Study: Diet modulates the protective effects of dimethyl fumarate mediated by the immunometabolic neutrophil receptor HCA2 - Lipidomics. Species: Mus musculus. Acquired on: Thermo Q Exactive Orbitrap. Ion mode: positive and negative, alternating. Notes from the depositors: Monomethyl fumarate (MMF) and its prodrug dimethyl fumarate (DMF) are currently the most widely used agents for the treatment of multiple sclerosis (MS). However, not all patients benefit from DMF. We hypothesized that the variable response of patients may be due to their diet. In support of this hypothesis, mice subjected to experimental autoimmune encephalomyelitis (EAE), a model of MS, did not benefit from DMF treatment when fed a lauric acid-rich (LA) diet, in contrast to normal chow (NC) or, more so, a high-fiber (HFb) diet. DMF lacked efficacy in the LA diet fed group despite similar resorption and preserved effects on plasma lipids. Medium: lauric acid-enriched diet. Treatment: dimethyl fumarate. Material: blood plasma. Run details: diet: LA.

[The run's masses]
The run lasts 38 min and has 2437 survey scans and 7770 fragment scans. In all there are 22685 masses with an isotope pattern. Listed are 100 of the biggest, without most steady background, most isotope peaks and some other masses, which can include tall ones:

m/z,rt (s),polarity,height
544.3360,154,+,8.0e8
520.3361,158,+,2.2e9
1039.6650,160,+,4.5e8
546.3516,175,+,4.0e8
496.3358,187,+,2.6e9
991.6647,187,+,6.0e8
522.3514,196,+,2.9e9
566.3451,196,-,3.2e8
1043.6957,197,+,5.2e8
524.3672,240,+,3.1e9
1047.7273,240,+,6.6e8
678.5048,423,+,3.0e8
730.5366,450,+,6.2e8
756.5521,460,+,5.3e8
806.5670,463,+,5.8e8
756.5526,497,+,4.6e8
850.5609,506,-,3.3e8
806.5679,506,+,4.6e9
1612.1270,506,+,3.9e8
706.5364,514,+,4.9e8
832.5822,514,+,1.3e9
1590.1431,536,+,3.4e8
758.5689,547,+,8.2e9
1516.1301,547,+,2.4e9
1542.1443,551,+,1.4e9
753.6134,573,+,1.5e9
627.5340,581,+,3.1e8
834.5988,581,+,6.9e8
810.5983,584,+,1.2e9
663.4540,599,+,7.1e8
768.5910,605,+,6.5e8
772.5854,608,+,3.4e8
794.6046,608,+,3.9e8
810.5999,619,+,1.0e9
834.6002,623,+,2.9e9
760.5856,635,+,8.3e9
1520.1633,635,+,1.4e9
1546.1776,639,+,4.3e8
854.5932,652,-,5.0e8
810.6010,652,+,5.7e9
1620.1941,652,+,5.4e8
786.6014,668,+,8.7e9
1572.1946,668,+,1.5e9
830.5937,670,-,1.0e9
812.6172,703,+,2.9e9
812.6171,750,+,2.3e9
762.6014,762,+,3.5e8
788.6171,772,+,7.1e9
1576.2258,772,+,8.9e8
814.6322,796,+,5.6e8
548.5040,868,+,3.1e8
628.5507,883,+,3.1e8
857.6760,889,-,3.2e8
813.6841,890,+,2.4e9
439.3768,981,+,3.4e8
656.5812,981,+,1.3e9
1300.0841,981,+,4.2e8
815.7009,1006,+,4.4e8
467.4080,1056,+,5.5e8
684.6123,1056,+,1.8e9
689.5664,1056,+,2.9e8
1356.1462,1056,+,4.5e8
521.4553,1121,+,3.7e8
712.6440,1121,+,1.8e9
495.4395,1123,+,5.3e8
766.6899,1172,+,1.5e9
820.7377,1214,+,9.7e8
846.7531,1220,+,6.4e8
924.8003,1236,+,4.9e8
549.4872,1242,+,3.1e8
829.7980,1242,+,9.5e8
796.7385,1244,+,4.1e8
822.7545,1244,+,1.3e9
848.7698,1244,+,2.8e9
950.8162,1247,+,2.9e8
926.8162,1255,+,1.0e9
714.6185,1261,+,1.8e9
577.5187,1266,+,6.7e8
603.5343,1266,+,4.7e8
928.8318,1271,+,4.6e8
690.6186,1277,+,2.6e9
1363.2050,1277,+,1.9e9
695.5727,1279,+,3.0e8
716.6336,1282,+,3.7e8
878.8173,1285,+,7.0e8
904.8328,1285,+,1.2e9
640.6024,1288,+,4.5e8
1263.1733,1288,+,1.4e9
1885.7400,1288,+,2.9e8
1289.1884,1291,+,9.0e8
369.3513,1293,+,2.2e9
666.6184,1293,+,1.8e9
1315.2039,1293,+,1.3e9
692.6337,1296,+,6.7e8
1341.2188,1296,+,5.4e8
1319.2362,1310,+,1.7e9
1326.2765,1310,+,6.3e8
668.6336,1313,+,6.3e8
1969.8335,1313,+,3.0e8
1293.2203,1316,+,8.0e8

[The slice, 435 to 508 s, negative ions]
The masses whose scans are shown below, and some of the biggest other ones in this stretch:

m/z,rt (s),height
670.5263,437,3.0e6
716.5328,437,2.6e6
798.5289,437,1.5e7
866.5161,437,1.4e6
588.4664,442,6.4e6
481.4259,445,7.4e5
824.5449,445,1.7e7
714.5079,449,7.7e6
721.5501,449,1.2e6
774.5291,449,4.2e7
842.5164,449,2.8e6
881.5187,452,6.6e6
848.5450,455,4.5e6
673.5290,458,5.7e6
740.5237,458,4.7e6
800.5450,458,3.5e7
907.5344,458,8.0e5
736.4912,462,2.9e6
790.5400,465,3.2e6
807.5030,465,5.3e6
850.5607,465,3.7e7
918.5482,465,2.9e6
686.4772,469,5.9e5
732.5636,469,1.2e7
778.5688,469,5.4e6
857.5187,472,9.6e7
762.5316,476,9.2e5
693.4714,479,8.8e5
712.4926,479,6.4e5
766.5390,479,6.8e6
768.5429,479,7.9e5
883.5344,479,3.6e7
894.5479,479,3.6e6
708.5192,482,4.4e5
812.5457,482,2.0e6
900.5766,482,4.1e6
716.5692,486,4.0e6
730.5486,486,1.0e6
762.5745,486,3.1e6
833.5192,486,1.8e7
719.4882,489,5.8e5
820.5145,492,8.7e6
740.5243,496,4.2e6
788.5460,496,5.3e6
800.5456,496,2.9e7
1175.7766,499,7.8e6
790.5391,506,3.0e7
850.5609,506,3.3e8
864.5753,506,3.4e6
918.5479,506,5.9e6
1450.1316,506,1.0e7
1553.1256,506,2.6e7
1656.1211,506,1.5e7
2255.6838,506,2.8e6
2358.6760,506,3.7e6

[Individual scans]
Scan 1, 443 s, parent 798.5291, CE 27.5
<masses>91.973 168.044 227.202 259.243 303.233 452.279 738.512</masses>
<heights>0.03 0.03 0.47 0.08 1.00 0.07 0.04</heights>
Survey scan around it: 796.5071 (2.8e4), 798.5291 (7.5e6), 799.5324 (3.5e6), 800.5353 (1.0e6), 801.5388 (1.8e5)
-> PC 14:0_20:4, C42H76NO8P, [M+HCOO]-; phosphatidylcholine by its class-specific fragments.
Annotated peaks:
  452.279 = C21H43NO7P-
  303.233 = C20H31O2-
  259.243 = C19H31-
  227.202 = C14H27O2-

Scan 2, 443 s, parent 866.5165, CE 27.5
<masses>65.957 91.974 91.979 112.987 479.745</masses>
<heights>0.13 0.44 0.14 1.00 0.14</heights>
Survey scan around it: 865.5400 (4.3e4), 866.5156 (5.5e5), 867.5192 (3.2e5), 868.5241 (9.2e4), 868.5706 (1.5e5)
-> Elutes with scan 1, and the two masses fit one molecule, C42H76NO8P, as [M+HCOO]- there and [M+HCOO+HCOONa]- here. That would make the ion C44H78NNaO12P-.

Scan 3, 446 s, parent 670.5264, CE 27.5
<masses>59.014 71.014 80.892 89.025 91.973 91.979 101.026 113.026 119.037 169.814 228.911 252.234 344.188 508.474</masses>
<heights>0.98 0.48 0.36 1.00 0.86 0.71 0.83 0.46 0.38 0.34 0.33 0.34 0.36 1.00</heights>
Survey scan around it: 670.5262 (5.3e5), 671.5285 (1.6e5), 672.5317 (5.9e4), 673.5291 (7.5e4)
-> [M-H]- of HexCer 32:1;O2, C38H73NO8. (p = 0.93).
Annotated peaks:
  508.474 = C32H62NO3-
  344.188 = C20H26NO4-
  252.234 = C16H30NO-
  119.037 = C4H7O4-
  113.026 = C5H5O3-
  101.026 = C4H5O3-
  89.025 = C3H5O3-
  71.014 = C3H3O2-
  59.014 = C2H3O2-

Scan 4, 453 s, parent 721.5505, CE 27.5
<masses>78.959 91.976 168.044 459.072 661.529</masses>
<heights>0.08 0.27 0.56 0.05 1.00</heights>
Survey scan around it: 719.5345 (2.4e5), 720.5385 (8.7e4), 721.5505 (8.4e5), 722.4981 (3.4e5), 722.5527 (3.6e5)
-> [M+HCOO]- of SM 32:0;O2, C37H77N2O6P (rule-based lipid annotation). Only the total of carbons and double bonds is known.
Annotated peaks:
  661.529 = C36H74N2O6P- loss of C2H4O2
  168.044 = C4H11NO4P-
  78.959 = O3P-

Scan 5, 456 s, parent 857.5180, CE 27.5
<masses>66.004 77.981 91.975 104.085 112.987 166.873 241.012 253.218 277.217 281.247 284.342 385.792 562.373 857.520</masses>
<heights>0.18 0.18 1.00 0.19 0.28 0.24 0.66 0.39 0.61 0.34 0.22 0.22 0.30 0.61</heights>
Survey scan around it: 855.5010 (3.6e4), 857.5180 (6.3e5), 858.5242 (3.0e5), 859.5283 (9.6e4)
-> phosphatidylinositol; PI 18:1_18:3; C45H79O13P; [M-H]-.
Annotated peaks:
  857.520 = C45H78O13P- (precursor)
  281.247 = C18H33O2-
  277.217 = C18H29O2-
  253.218 = C16H29O2-
  241.012 = C6H10O8P-
  112.987 = C4HO4-

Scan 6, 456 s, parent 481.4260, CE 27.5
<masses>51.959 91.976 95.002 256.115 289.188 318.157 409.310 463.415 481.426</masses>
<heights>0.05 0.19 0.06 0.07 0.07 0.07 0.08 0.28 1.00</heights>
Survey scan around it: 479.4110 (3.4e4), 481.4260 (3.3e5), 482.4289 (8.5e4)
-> Best ion formula, uncertain: C30H57O4-.

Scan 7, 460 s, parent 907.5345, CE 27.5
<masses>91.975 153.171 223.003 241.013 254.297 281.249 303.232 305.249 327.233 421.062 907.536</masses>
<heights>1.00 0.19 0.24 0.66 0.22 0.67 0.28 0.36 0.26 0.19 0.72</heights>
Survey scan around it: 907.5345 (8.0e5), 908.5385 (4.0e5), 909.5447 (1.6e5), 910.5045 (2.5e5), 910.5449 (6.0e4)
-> Lipid: PI 40:7 (C49H81O13P, [M-H]-).
Annotated peaks:
  907.536 = C49H80O13P- (precursor)
  305.249 = C20H33O2-
  303.232 = C20H31O2-
  281.249 = C18H33O2-

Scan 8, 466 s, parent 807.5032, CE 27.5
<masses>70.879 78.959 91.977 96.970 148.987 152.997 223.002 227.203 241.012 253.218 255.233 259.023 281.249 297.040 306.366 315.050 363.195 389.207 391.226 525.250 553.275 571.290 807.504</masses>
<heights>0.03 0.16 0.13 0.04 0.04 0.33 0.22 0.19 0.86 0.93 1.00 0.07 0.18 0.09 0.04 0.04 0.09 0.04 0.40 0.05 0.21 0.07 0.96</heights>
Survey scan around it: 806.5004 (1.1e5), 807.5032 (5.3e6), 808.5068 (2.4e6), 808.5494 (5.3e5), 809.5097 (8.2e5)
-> phosphatidylinositol; PI 16:0_16:1; C41H77O13P; [M-H]-.
Annotated peaks:
  807.504 = C41H76O13P- (precursor)
  571.290 = C25H48O12P-
  553.275 = C25H46O11P-
  525.250 = C23H42O11P-
  281.249 = C18H33O2-
  259.023 = C6H12O9P-
  255.233 = C16H31O2-
  253.218 = C16H29O2-
  241.012 = C6H10O8P-
  227.203 = C14H27O2-
  223.002 = C6H8O7P-
  152.997 = C3H6O5P-
  78.959 = O3P-

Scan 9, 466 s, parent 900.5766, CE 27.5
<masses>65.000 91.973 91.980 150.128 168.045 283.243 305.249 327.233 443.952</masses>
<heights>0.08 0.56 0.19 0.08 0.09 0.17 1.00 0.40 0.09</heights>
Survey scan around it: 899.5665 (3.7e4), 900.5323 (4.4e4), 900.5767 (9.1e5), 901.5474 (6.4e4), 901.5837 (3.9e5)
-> Ion formula C51H83NO10P-; adduct and structure open. (p = 1.00). Likely class: Glycerophospholipids.
Annotated peaks:
  305.249 = C20H33O2-
  283.243 = C21H31-
  150.128 = C10H16N-

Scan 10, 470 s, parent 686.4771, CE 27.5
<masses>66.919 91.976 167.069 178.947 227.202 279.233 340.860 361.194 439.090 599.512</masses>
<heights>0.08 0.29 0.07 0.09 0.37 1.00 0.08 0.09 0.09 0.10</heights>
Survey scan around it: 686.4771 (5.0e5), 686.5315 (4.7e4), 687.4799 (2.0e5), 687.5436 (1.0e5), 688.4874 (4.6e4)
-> A weak lead: PE 32:2, C37H70NO8P, [M-H]-. (p = 0.69).
Annotated peaks:
  361.194 = C21H30O3P-
  279.233 = C18H31O2-
  227.202 = C14H27O2-

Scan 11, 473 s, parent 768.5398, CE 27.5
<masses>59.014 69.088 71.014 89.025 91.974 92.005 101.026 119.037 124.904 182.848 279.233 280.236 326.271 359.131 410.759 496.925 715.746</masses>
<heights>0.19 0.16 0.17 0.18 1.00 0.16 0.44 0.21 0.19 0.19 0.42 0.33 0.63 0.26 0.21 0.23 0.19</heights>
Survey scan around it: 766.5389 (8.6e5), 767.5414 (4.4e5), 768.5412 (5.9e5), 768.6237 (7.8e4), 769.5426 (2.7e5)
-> By mass alone: 71.014 C3H3O2-, 59.014 C2H3O2-.

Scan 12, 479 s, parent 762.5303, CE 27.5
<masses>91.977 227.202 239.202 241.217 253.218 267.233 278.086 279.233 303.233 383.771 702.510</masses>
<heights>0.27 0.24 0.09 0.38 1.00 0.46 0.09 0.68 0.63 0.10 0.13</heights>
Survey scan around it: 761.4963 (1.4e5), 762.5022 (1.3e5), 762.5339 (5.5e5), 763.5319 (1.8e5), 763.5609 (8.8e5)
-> Level 3: PC 31:1 | C39H76NO8P | [M+HCOO]-. Only the total of carbons and double bonds is known.
Annotated peaks:
  702.510 = C38H73NO8P- loss of C2H4O2
  303.233 = C20H31O2-
  279.233 = C18H31O2-
  278.086 = C17H12NO3-
  267.233 = C17H31O2-
  253.218 = C16H29O2-
  241.217 = C15H29O2-
  239.202 = C15H27O2-
  227.202 = C14H27O2-

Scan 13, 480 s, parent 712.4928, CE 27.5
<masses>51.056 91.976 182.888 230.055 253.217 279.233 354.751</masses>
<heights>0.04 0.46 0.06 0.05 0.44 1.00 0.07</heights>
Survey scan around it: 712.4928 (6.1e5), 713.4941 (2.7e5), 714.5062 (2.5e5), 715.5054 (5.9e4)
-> Likely formula C39H72NO8P ([M-H]-, ion C39H71NO8P-). (p = 0.97). Likely class: Glycerophospholipids.
Annotated peaks:
  279.233 = C18H31O2-
  253.217 = C16H29O2-

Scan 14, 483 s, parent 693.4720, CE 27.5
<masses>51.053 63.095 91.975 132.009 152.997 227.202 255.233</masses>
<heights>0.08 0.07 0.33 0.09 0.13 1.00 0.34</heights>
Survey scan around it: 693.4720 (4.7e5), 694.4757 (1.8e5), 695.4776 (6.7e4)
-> Lipid: PG 14:0_16:0 (C36H71O10P, [M-H]-).
Annotated peaks:
  255.233 = C16H31O2-
  227.202 = C14H27O2-
  152.997 = C3H6O5P-

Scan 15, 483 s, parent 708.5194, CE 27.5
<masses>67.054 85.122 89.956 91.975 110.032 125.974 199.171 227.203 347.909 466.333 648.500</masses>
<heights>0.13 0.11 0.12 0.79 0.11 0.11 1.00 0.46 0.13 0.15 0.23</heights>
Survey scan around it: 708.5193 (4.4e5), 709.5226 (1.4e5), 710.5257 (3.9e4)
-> A weak lead: PC O-28:0, C36H74NO7P, [M+HCOO]-. (p = 0.56).
Annotated peaks:
  648.500 = C35H71NO7P- loss of C2H4O2
  466.333 = C23H49NO6P-
  227.203 = C14H27O2-
  199.171 = C12H23O2-

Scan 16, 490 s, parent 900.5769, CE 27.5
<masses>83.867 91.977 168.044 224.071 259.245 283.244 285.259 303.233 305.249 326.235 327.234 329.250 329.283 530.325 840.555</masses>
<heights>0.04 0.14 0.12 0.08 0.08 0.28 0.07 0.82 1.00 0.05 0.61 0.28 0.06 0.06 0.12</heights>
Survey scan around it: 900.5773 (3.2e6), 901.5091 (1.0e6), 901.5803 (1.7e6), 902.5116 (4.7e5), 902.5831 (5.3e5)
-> PC 42:9, C50H82NO8P, [M+HCOO]-; phosphatidylcholine by its class-specific fragments.
Annotated peaks:
  840.555 = C49H79NO8P- loss of C2H4O2
  329.283 = C23H37O-
  329.250 = C22H33O2-
  326.235 = C18H32NO4-
  305.249 = C20H33O2-
  303.233 = C20H31O2-
  285.259 = C21H33-
  283.244 = C21H31-
  259.245 = C19H31-

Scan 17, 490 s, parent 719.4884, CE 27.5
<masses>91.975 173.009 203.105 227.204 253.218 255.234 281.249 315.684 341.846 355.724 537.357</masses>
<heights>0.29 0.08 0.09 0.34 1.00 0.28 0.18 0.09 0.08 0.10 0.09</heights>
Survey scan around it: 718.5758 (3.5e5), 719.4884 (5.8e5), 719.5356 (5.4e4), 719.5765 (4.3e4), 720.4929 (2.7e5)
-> Likely formula C38H73O10P ([M-H]-, ion C38H72O10P-). (p = 0.97). Likely class: Glycerophospholipids.
Annotated peaks:
  537.357 = C27H54O8P-
  281.249 = C18H33O2-
  255.234 = C16H31O2-
  253.218 = C16H29O2-
  227.204 = C14H27O2-
  173.009 = C6H5O6-

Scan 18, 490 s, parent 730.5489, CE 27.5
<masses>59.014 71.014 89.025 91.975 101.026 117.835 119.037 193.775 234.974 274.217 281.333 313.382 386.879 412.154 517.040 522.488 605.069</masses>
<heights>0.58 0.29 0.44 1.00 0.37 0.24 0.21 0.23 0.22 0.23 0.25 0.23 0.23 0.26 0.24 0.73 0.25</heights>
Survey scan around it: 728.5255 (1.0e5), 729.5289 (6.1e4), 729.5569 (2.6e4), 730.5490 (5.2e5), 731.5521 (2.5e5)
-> Best ion formula, uncertain: C40H76NO10-. (p = 0.55).
Annotated peaks:
  522.488 = C33H64NO3-
  274.217 = C18H28NO-
  119.037 = C4H7O4-
  101.026 = C4H5O3-
  89.025 = C3H5O3-
  71.014 = C3H3O2-
  59.014 = C2H3O2-

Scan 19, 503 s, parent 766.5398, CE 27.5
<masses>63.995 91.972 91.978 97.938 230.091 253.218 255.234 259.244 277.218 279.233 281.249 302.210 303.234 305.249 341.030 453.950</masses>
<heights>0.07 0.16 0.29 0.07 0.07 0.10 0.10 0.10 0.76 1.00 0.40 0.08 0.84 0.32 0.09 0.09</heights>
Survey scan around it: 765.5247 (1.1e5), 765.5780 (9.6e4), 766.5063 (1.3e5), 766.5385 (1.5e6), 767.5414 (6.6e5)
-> [M-H]- of PE 38:4, C43H78NO8P. (p = 0.94).
Annotated peaks:
  305.249 = C20H33O2-
  303.234 = C20H31O2-
  281.249 = C18H33O2-
  279.233 = C18H31O2-
  277.218 = C18H29O2-
  259.244 = C19H31-
  255.234 = C16H31O2-
  253.218 = C16H29O2-

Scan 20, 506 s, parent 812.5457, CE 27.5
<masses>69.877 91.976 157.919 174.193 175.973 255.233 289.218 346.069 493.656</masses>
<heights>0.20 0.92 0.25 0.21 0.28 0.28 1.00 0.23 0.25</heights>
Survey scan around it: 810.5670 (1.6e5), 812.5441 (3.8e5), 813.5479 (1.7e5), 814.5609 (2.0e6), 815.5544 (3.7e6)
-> Appears at about the same time as scan 19, and the two masses fit one molecule, C43H78NO8P, as [M-H]- there and [M+HCOO]- here. That would make the ion C44H79NO10P-.
Annotated peaks:
  289.218 = C19H29O2-
  255.233 = C16H31O2-

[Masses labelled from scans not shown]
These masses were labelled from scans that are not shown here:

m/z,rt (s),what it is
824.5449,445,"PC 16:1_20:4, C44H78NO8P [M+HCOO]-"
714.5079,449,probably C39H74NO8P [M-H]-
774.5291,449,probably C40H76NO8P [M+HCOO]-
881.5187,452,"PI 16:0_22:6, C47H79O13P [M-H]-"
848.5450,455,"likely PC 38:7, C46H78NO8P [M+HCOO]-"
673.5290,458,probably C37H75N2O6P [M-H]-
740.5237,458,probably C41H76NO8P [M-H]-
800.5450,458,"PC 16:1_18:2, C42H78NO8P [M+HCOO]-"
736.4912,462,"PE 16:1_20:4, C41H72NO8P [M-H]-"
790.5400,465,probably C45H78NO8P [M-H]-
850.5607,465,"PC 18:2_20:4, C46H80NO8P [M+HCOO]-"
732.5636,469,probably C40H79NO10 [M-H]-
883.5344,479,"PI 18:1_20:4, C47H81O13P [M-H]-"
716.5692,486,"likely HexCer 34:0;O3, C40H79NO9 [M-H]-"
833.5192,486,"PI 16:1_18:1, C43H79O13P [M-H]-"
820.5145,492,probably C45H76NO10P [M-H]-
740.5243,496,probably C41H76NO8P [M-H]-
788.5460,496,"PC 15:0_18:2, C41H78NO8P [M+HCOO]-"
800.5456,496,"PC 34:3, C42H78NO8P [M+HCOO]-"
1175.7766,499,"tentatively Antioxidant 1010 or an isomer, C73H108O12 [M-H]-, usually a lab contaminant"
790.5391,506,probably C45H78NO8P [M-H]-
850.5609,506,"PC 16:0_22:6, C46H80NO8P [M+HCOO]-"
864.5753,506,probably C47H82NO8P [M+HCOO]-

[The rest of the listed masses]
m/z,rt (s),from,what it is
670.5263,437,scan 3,"HexCer 32:1;O2, C38H73NO8 [M-H]-"
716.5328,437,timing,probably [M+HCOO]- of the molecule that gives 670.5263 (HexCer 32:1;O2)
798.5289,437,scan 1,"PC 14:0_20:4, C42H76NO8P [M+HCOO]-"
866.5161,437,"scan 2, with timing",probably [M+HCOO+HCOONa]- of the molecule that gives 798.5289 (PC 14:0_20:4)
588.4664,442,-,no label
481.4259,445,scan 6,tentatively C30H57O4-
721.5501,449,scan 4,"SM 32:0;O2, C37H77N2O6P [M+HCOO]-"
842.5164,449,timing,probably [M+HCOO+HCOONa]- of the molecule that gives 774.5291 (C40H76NO8P)
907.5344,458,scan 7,"PI 40:7, C49H81O13P [M-H]-"
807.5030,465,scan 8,"PI 16:0_16:1, C41H77O13P [M-H]-"
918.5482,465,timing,probably [M+HCOO+HCOONa]- of the molecule that gives 850.5607 (PC 18:2_20:4)
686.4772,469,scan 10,"tentatively PE 32:2, C37H70NO8P [M-H]-"
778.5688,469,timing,probably [M+HCOO]- of the molecule that gives 732.5636 (C40H79NO10)
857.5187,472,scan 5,"PI 18:1_18:3, C45H79O13P [M-H]-"
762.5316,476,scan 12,"PC 31:1, C39H76NO8P [M+HCOO]-"
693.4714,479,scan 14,"PG 14:0_16:0 or its isomer BMP, C36H71O10P [M-H]-"
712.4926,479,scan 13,probably C39H72NO8P [M-H]-
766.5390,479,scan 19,"PE 38:4, C43H78NO8P [M-H]-"
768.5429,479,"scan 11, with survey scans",probably an isotope peak of 766.5390
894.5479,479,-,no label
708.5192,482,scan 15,"tentatively PC O-28:0, C36H74NO7P [M+HCOO]-"
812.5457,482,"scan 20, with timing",probably [M+HCOO]- of the molecule that gives 766.5390 (PE 38:4)
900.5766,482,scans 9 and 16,"PC 42:9, C50H82NO8P [M+HCOO]-"
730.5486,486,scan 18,tentatively C40H76NO10-
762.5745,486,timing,probably [M+HCOO]- of the molecule that gives 716.5692 (likely HexCer 34:0;O3)
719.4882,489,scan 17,probably C38H73O10P [M-H]-
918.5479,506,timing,probably [M+HCOO+HCOONa]- of the molecule that gives 850.5609 (PC 16:0_22:6)
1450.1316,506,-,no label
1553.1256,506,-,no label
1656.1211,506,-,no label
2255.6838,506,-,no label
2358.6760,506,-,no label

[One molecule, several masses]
- At 437 s, 2 masses probably come from one molecule, PC 14:0_20:4 (C42H76NO8P): 798.5289 [M+HCOO]- and 866.5161 [M+HCOO+HCOONa]-.
- At 437 s, 2 masses probably come from one molecule, HexCer 32:1;O2 (C38H73NO8): 670.5263 [M-H]- and 716.5328 [M+HCOO]-.
- At 449 s, 2 masses probably come from one molecule, C40H76NO8P: 774.5291 [M+HCOO]- and 842.5164 [M+HCOO+HCOONa]-.
- At 465 s, 2 masses probably come from one molecule, PC 18:2_20:4 (C46H80NO8P): 850.5607 [M+HCOO]- and 918.5482 [M+HCOO+HCOONa]-.
- At 469 s, 2 masses probably come from one molecule, C40H79NO10: 732.5636 [M-H]- and 778.5688 [M+HCOO]-.
- At 479 s, 2 masses probably come from one molecule, PE 38:4 (C43H78NO8P): 766.5390 [M-H]- and 812.5457 [M+HCOO]-.
- At 486 s, 2 masses probably come from one molecule, likely HexCer 34:0;O3 (C40H79NO9): 716.5692 [M-H]- and 762.5745 [M+HCOO]-.
- At 506 s, 2 masses probably come from one molecule, PC 16:0_22:6 (C46H80NO8P): 850.5609 [M+HCOO]- and 918.5479 [M+HCOO+HCOONa]-.